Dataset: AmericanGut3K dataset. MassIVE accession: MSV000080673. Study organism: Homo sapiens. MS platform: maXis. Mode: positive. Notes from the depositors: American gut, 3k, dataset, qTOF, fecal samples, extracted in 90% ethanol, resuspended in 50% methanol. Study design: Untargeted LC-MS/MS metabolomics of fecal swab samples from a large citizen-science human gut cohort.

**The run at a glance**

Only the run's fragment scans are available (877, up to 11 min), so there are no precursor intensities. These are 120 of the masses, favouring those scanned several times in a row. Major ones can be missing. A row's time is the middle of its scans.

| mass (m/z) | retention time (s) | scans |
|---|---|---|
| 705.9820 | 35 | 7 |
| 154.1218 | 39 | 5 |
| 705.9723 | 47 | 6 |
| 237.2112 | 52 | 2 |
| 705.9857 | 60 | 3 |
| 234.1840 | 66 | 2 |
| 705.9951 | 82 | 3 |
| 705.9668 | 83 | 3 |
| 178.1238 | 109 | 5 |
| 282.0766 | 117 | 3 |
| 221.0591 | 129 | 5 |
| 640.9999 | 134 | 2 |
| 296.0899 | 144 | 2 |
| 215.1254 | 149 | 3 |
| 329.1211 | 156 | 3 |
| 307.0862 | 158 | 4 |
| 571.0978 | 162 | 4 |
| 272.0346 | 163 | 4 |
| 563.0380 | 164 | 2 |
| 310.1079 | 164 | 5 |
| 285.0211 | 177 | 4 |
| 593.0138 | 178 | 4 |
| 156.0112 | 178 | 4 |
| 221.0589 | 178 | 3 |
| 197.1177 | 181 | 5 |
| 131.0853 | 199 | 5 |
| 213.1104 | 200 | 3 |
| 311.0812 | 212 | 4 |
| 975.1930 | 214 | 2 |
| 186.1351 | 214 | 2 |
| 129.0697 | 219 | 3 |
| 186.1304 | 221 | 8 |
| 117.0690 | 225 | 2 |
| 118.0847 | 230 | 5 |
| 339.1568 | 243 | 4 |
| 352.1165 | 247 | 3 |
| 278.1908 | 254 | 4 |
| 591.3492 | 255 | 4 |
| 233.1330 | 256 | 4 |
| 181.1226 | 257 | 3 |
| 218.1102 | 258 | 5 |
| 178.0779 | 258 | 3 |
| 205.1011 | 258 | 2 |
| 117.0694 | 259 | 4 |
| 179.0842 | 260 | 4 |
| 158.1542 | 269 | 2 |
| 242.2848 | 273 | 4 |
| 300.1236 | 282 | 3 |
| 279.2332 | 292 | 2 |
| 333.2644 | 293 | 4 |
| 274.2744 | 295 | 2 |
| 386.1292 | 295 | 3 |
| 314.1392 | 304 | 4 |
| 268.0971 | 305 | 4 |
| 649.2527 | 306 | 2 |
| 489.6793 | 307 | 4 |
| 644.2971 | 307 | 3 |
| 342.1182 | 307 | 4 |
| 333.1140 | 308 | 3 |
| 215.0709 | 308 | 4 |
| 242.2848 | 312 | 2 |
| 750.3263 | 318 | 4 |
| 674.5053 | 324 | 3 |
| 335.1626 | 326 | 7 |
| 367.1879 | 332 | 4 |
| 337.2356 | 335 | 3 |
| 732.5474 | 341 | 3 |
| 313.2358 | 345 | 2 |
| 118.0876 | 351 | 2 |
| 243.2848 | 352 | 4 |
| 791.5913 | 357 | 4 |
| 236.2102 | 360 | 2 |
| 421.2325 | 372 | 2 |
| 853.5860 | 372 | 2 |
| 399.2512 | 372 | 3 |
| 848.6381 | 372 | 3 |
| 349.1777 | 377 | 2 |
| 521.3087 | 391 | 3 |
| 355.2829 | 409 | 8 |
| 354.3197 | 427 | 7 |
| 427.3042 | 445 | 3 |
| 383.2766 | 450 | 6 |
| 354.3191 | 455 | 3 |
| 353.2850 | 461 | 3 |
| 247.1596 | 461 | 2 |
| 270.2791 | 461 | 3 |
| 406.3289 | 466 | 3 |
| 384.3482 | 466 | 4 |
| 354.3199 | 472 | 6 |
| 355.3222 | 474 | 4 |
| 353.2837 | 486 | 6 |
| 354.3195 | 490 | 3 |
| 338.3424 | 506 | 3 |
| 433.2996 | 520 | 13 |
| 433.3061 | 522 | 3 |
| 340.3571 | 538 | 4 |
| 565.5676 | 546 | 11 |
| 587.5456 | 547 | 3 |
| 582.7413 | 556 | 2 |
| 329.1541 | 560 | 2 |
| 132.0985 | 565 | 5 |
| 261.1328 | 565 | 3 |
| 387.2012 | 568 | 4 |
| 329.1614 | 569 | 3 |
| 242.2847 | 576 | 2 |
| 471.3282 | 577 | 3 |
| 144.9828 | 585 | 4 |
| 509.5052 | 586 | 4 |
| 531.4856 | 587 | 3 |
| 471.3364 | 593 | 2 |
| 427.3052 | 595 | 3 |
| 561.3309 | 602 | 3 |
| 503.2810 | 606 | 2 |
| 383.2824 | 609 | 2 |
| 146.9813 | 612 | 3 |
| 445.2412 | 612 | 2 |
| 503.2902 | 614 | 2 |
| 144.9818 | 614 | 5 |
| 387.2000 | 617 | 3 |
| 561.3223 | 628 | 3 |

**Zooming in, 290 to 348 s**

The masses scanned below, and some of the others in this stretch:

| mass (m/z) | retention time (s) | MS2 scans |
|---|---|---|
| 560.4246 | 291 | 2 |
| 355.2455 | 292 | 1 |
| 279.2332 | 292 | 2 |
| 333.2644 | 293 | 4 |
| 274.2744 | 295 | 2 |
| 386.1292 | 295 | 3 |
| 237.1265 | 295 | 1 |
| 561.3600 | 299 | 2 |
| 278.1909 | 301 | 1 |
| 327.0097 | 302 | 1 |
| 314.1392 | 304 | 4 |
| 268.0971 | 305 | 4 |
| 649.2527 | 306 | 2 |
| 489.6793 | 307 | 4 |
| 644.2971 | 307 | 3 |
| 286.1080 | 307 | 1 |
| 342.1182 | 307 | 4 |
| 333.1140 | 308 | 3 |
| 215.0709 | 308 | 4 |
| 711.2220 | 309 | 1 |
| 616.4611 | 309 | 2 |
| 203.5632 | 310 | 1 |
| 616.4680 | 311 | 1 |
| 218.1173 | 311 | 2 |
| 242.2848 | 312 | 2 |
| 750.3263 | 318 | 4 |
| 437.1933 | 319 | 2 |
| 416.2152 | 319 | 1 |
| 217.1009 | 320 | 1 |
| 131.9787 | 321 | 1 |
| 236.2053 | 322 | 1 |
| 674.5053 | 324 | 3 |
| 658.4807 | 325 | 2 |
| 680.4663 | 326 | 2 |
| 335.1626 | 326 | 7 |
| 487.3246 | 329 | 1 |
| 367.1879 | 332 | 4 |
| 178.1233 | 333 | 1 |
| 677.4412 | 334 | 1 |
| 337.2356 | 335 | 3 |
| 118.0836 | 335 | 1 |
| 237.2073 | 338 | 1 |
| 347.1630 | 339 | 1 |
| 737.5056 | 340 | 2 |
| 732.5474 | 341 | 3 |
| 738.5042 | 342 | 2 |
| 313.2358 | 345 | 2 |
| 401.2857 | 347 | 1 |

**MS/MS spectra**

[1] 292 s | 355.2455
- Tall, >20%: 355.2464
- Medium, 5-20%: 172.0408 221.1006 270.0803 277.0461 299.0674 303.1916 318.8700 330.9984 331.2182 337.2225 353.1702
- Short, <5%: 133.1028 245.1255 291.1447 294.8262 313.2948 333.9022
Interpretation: Ion formula probably C18H36NaO5+. This ion alone may not settle the call.

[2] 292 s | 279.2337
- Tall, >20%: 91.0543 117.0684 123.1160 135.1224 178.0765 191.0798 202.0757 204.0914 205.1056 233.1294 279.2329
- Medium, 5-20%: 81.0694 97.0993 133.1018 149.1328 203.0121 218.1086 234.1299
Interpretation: Ion formula probably C18H31O2+. A better scan would help confirm this.

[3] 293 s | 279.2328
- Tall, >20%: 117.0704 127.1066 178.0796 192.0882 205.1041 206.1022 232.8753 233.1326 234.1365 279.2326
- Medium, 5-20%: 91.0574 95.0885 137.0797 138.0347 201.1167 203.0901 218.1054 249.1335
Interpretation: The ion is C18H31O2+. A better scan would help confirm this.

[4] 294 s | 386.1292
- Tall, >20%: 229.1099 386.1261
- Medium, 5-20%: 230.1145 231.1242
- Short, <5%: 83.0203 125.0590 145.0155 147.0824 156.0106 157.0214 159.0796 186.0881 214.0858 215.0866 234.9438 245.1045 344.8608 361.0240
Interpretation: Ion C18H20N5O3S+, likely [M+H]+ of C18H19N5O3S; structure open.
Peak formulas, by exact mass: m/z 386.1261 precursor; m/z 245.1045 C14H15NO3+•; m/z 231.1242 C12H15N4O+; m/z 214.0858 C13H12NO2+; m/z 186.0881 C7H12N3O3+; m/z 159.0796 C11H11O+; m/z 156.0106 C6H6NO2S+; m/z 125.0590 C7H9O2+
Candidates for C18H19N5O3S [M+H]+, with the chance of each: COc1ccc(C)c(Nc2nccnc2NS(=O)(=O)c2cccc(N)c2)c1, p=0.20; Nc1ccc(S(=O)(=O)Nc2nc3ccccc3nc2N2CCOCC2)cc1, p=0.05; something else, p=0.75

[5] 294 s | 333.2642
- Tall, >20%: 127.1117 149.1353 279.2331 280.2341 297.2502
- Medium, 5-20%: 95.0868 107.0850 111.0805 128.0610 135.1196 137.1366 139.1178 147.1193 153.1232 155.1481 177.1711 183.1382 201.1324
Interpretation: The ion is C18H37O5+. A better scan would help confirm this.
Peak formulas, by exact mass: m/z 279.2331 C18H31O2+ (3 H2O lost); m/z 183.1382 C11H19O2+; m/z 127.1117 C8H15O+; m/z 111.0805 C7H11O+; m/z 107.0850 C8H11+
Candidates for C18H36O5 [M+H]+, with the chance of each: Isophloionolic acid, O=C(O)CCCCCCCC(O)C(O)CCCCCCCCO, p=0.13; 9,10,13-trihydroxystearic acid, CCCCCC(O)CCC(O)C(O)CCCCCCCC(=O)O, p=0.04; 9,10,12-trihydroxyoctadecanoic acid, CCCCCCC(O)CC(O)C(O)CCCCCCCC(=O)O, p=0.03; something else, p=0.80

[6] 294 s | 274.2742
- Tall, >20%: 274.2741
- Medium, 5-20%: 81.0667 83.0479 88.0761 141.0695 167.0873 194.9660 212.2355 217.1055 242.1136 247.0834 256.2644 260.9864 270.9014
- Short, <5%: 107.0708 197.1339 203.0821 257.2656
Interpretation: The ion is C16H36NO2+.

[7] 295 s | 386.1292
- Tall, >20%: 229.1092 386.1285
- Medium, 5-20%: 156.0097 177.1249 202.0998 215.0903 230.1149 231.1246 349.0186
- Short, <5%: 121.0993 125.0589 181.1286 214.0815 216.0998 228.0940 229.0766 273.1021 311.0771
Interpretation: Ion C18H20N5O3S+, likely [M+H]+ of C18H19N5O3S; structure open.
Peak formulas, by exact mass: m/z 386.1285 precursor; m/z 229.0766 C16H9N2+; m/z 214.0815 C14H14S+•; m/z 177.1249 C10H15N3+•; m/z 156.0097 C4H4N4OS+•; m/z 125.0589 C7H9O2+
Candidates for C18H19N5O3S [M+H]+, with the chance of each: COc1ccc(C)c(Nc2nccnc2NS(=O)(=O)c2cccc(N)c2)c1, p=0.21; something else, p=0.79

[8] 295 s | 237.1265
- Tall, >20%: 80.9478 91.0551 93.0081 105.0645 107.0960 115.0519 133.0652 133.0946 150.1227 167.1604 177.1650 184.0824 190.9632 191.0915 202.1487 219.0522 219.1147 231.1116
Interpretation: Precursor loses H2O to 219.1147. Small ions: 91.0551 C7H7+. Often a marker: 91.0551 (benzyl or tropylium); isomers are possible. No confident formula. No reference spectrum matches.

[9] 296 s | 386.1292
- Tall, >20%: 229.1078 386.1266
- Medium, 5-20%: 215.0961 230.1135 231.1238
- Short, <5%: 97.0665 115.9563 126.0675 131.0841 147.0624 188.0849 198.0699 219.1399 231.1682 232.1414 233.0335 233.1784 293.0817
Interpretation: Ion C18H20N5O3S+, likely [M+H]+ of C18H19N5O3S; structure open. A better scan would help confirm this.
Peak formulas, by exact mass: m/z 386.1266 precursor; m/z 231.1238 C12H15N4O+; m/z 229.1078 C12H13N4O+; m/z 215.0961 C8H15N4OS+; m/z 198.0699 C8H12N3OS+; m/z 188.0849 C7H14N3OS+

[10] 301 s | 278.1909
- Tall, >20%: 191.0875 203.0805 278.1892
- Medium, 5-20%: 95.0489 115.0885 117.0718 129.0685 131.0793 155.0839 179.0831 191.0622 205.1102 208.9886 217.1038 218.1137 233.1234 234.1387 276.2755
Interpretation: The ion is C20H24N+.

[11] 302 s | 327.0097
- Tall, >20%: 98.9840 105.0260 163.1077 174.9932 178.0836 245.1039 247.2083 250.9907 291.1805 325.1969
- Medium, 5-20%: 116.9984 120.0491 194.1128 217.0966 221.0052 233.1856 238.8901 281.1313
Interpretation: Ion formula probably C9H19Cl3O4P+. A better scan would help confirm this. Some main peaks are unassigned, so the spectrum may be mixed.

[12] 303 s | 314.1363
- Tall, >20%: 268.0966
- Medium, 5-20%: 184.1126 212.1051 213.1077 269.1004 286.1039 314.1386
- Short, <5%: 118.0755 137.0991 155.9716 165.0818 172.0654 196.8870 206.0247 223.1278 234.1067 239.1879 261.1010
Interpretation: [M+H]+ of C18H19NO4; best candidate, uncertain: Coumarin 314, CCOC(=O)c1cc2cc3c4c(c2oc1=O)CCCN4CCC3. A better scan would help confirm this.
Peak formulas, by exact mass: m/z 314.1386 precursor; m/z 268.0966 C16H14NO3+ (C2H6O lost); m/z 212.1051 C14H14NO+; m/z 184.1126 C13H14N+
Candidates for C18H19NO4 [M+H]+, with the chance of each: Coumarin 314, CCOC(=O)c1cc2cc3c4c(c2oc1=O)CCCN4CCC3, p=0.59; something else, p=0.41

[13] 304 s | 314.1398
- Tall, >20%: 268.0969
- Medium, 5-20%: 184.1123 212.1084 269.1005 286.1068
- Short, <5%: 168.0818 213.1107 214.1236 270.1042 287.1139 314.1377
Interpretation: [M+H]+ of C18H19NO4, probably Coumarin 314, CCOC(=O)c1cc2cc3c4c(c2oc1=O)CCCN4CCC3.
Peak formulas, by exact mass: m/z 314.1377 precursor; m/z 286.1068 C16H16NO4+ (C2H4 lost); m/z 268.0969 C16H14NO3+ (C2H6O lost); m/z 184.1123 C13H14N+
Candidates for C18H19NO4 [M+H]+, with the chance of each: Coumarin 314, CCOC(=O)c1cc2cc3c4c(c2oc1=O)CCCN4CCC3, p=0.89; something else, p=0.11

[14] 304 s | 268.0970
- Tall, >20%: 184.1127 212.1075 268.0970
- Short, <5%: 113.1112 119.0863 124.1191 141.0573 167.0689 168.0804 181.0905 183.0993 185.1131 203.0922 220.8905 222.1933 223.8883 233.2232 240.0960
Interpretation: Ion formula probably C16H14NO3+. Possibly formed in the source.
Peak formulas, by exact mass: m/z 268.0970 precursor; m/z 212.1075 C14H14NO+ (C2O2 lost); m/z 184.1127 C13H14N+ (C3O3 lost); m/z 168.0804 C12H10N+; m/z 141.0573 C10H7N+•

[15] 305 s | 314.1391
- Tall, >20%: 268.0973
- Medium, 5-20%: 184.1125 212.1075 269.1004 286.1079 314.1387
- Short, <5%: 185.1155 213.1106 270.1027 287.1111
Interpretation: [M+H]+ of C18H19NO4, probably Coumarin 314, CCOC(=O)c1cc2cc3c4c(c2oc1=O)CCCN4CCC3.
Peak formulas, by exact mass: m/z 314.1387 precursor; m/z 286.1079 C16H16NO4+ (C2H4 lost); m/z 268.0973 C16H14NO3+ (C2H6O lost); m/z 212.1075 C14H14NO+; m/z 184.1125 C13H14N+
Candidates for C18H19NO4 [M+H]+, with the chance of each: Coumarin 314, CCOC(=O)c1cc2cc3c4c(c2oc1=O)CCCN4CCC3, p=0.89; something else, p=0.11

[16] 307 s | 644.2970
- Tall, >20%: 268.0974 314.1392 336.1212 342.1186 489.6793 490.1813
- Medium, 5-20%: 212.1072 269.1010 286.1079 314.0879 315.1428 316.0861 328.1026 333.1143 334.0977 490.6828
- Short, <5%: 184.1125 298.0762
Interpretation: Elutes with scan 13, and the two masses fit one molecule, C18H19NO4, as [M+H]+ there and [2M+NH4]+ here. [2M+NH4]+ of C18H19NO4, probably Coumarin 314, CCOC(=O)c1cc2cc3c4c(c2oc1=O)CCCN4CCC3. Likely class: Coumarins and derivatives. This ion alone may not settle the call.
Peak formulas, by exact mass: m/z 342.1186 C15H20NO8+; m/z 336.1212 C20H18NO4+; m/z 334.0977 C22H12N3O+; m/z 328.1026 C14H18NO8+; m/z 314.1392 C18H20NO4+; m/z 314.0879 C13H16NO8+; m/z 286.1079 C16H16NO4+; m/z 268.0974 C16H14NO3+; m/z 212.1072 C14H14NO+; m/z 184.1125 C13H14N+

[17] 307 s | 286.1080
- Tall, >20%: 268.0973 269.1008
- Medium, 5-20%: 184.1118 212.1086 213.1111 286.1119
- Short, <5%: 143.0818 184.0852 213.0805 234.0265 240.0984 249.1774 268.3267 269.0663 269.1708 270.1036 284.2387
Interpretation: Ion formula probably C16H16NO4+. This ion alone may not settle the call.
Peak formulas, by exact mass: m/z 268.0973 C16H14NO3+ (H2O lost); m/z 184.1118 C13H14N+

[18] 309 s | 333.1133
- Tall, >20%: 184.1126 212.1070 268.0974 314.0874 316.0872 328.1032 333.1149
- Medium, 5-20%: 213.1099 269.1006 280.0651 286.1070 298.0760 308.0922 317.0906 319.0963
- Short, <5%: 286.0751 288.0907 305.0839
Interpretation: Reads as metal adduct ion.

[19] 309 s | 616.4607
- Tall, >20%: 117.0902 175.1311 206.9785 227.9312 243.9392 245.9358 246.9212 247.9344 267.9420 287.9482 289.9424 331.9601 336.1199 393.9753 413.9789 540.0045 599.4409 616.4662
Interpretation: Ion formula probably C30H66NO11+. A better scan would help confirm this. Some main peaks are unassigned, so the spectrum may be mixed.

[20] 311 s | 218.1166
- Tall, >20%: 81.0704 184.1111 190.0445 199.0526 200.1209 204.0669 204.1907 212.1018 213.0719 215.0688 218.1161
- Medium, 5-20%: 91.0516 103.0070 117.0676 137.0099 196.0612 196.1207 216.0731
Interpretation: Ion formula probably C13H16NO2+. A better scan would help confirm this.

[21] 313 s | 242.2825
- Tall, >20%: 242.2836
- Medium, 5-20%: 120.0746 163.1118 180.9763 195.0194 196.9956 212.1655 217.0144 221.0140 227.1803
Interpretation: Ion formula probably C16H36N+. A better scan would help confirm this.

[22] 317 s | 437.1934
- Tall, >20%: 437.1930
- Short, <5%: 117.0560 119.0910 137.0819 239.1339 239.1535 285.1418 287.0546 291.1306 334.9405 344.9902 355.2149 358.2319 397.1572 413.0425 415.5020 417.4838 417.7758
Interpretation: Ion formula probably C24H30NaO6+. A better scan would help confirm this.

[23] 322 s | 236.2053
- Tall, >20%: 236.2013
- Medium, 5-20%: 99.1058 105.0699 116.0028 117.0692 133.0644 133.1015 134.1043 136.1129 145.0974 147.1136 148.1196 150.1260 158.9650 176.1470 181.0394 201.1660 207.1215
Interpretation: No confident formula. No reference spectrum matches.

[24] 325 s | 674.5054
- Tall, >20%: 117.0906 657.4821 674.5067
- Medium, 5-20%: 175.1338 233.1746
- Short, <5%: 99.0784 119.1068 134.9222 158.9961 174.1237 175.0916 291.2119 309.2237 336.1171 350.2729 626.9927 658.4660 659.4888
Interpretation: Ion formula probably C33H72NO12+. A better scan would help confirm this.

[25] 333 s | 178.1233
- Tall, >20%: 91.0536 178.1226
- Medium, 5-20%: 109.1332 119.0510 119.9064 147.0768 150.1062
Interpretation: Ion formula probably C11H16NO+.

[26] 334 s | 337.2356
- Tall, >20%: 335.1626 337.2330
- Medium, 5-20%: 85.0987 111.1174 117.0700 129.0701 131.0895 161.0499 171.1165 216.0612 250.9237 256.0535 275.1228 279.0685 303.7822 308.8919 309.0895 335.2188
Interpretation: Small ions: 129.0701 C10H9+, 117.0700 C9H9+, 111.1174 C8H15+. No confident formula. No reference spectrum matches.

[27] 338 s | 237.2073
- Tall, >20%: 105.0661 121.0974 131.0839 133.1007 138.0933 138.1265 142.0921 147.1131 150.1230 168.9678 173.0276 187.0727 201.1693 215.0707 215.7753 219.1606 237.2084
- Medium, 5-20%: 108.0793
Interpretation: No confident formula. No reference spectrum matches.

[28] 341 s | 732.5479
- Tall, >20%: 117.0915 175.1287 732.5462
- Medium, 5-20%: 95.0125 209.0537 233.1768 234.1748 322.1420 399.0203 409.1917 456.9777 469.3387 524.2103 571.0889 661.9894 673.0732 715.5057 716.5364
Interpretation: Ion formula probably C36H78NO13+.
Peak formulas, by exact mass: m/z 732.5462 precursor; m/z 469.3387 C23H49O9+; m/z 233.1768 C15H23NO+•; m/z 117.0915 C6H13O2+; m/z 95.0125 C5H3O2+

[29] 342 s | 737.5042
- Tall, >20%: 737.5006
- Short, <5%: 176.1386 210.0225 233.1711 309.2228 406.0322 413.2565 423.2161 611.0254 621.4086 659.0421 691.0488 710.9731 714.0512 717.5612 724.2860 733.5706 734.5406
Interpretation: Ion formula probably C36H74NaO13+. This ion alone may not settle the call.

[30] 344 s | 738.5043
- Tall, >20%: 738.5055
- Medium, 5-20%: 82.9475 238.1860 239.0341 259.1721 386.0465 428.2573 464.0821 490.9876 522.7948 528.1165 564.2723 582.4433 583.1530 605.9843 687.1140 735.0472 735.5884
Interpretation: Ion formula probably C39H74NNaO8P+. A better scan would help confirm this.

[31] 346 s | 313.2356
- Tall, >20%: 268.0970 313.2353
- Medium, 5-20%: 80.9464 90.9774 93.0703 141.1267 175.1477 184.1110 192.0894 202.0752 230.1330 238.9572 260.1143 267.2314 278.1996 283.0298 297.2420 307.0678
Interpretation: Ion formula probably C18H33O4+. A better scan would help confirm this.

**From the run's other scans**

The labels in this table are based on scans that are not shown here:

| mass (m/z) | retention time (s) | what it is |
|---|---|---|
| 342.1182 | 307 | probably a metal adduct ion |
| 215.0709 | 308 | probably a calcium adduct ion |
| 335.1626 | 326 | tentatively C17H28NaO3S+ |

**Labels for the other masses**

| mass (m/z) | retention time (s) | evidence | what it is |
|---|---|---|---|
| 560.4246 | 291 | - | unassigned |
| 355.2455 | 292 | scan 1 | tentatively C18H36NaO5+ |
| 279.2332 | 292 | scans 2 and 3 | tentatively C18H31O2+ |
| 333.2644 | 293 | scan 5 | probably C18H37O5+ |
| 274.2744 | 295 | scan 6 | probably C16H36NO2+ |
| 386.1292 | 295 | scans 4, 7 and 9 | probably C18H19N5O3S [M+H]+ |
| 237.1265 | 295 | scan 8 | unassigned |
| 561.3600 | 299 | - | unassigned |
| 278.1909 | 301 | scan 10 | probably C20H24N+ |
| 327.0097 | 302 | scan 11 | tentatively C9H19Cl3O4P+ (the spectrum may be mixed) |
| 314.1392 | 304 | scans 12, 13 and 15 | likely Coumarin 314, C18H19NO4 [M+H]+, usually a lab contaminant |
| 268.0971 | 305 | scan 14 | tentatively C16H14NO3+ |
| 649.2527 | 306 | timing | probably [2M+Na]+ of the molecule that gives 314.1392 (likely Coumarin 314), usually a lab contaminant |
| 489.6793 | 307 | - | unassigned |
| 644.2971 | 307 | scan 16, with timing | probably [2M+NH4]+ of the molecule that gives 314.1392 (likely Coumarin 314), usually a lab contaminant |
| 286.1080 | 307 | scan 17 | tentatively C16H16NO4+ |
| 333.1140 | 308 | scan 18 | probably a metal adduct ion |
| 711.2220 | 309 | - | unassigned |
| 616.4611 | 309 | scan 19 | tentatively C30H66NO11+ (the spectrum may be mixed) |
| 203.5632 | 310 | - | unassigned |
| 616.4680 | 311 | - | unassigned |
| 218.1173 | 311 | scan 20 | tentatively C13H16NO2+ |
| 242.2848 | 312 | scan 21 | tentatively C16H36N+ |
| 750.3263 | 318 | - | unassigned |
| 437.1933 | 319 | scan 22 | tentatively C24H30NaO6+ |
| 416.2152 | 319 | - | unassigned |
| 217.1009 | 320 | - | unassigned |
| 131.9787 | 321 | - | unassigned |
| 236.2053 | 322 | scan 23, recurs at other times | unassigned (perhaps background, or a peak's tail) |
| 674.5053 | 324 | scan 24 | tentatively C33H72NO12+ |
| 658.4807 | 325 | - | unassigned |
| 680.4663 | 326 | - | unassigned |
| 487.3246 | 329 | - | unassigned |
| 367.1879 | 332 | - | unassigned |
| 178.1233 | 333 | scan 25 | tentatively C11H16NO+ |
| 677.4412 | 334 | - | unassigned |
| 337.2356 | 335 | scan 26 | unassigned |
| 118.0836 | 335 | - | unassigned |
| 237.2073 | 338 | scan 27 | unassigned |
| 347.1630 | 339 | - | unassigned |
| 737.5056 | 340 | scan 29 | tentatively C36H74NaO13+ |
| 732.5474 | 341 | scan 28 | tentatively C36H78NO13+ |
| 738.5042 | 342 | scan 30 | tentatively C39H74NNaO8P+ |
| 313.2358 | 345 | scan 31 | tentatively C18H33O4+ |
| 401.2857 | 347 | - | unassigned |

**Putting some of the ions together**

- At 304 s, 3 masses probably come from one molecule, likely Coumarin 314 (C18H19NO4), usually a lab contaminant: 314.1392 [M+H]+, 649.2527 [2M+Na]+ and 644.2971 [2M+NH4]+.